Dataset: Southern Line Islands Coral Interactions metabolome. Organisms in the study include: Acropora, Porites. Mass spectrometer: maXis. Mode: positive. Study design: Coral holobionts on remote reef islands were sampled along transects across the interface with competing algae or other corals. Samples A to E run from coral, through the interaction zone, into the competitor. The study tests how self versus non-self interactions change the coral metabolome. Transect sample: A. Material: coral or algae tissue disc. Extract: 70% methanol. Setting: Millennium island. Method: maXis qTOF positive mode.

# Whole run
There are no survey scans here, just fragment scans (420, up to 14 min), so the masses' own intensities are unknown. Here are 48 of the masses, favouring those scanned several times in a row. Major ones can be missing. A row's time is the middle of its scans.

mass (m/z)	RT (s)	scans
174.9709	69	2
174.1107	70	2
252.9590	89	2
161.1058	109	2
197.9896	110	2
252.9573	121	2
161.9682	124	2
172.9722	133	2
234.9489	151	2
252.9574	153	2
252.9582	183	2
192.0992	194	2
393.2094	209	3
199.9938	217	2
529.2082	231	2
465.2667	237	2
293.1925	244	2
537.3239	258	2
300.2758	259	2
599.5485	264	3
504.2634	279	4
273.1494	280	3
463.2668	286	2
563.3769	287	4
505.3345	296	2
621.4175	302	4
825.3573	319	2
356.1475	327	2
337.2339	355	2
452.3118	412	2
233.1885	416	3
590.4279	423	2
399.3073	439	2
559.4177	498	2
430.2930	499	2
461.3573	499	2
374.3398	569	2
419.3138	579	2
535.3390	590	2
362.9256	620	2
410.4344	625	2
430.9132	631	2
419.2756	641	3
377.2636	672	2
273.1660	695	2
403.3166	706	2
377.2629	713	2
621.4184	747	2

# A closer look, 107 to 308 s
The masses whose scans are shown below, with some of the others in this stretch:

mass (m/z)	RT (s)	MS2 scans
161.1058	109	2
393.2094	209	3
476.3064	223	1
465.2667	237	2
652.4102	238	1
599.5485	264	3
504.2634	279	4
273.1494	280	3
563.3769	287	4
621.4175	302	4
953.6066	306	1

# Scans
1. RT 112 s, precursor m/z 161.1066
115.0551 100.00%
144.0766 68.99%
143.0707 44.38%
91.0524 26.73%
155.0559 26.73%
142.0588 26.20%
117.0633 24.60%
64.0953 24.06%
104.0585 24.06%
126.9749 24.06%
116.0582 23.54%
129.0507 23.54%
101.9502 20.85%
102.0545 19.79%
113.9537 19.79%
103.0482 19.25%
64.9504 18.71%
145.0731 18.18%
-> Ion formula C10H13N2+; adduct and structure open. Some main peaks are unassigned, so the spectrum may be mixed.

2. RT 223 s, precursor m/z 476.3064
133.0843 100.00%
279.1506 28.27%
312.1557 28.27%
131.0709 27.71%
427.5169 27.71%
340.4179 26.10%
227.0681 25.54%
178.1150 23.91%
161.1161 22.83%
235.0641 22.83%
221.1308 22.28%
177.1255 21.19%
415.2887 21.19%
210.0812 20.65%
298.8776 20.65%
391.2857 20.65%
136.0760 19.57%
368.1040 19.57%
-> [M+NH4]+ of C20H42O11; a weak lead is decaethylene glycol, OCCOCCOCCOCCOCCOCCOCCOCCOCCOCCO or something close to it.

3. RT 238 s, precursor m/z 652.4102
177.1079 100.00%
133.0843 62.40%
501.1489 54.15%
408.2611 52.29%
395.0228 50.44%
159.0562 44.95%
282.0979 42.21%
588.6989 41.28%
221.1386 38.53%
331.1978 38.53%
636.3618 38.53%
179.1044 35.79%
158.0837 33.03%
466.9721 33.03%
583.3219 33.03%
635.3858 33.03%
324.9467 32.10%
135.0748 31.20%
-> Best ion formula, uncertain: C28H62NO15+. Some main peaks are unassigned, so the spectrum may be mixed.

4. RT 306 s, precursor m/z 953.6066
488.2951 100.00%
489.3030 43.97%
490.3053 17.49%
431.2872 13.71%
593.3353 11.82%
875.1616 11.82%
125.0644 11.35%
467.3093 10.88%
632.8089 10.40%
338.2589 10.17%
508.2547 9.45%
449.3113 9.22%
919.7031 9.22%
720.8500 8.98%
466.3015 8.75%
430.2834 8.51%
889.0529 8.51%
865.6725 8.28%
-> Best ion formula, uncertain: C52H86N2NaO12+.
Peak assignments:
466.3015 = C22H44NO9+

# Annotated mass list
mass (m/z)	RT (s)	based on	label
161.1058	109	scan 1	probably C10H13N2+ (the spectrum may be mixed)
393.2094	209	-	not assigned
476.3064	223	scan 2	tentatively decaethylene glycol or an isomer, C20H42O11 [M+NH4]+, usually a lab contaminant
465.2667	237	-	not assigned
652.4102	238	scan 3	tentatively C28H62NO15+ (the spectrum may be mixed)
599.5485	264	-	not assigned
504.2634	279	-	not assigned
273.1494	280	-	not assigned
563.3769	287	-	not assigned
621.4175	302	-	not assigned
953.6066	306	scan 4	tentatively C52H86N2NaO12+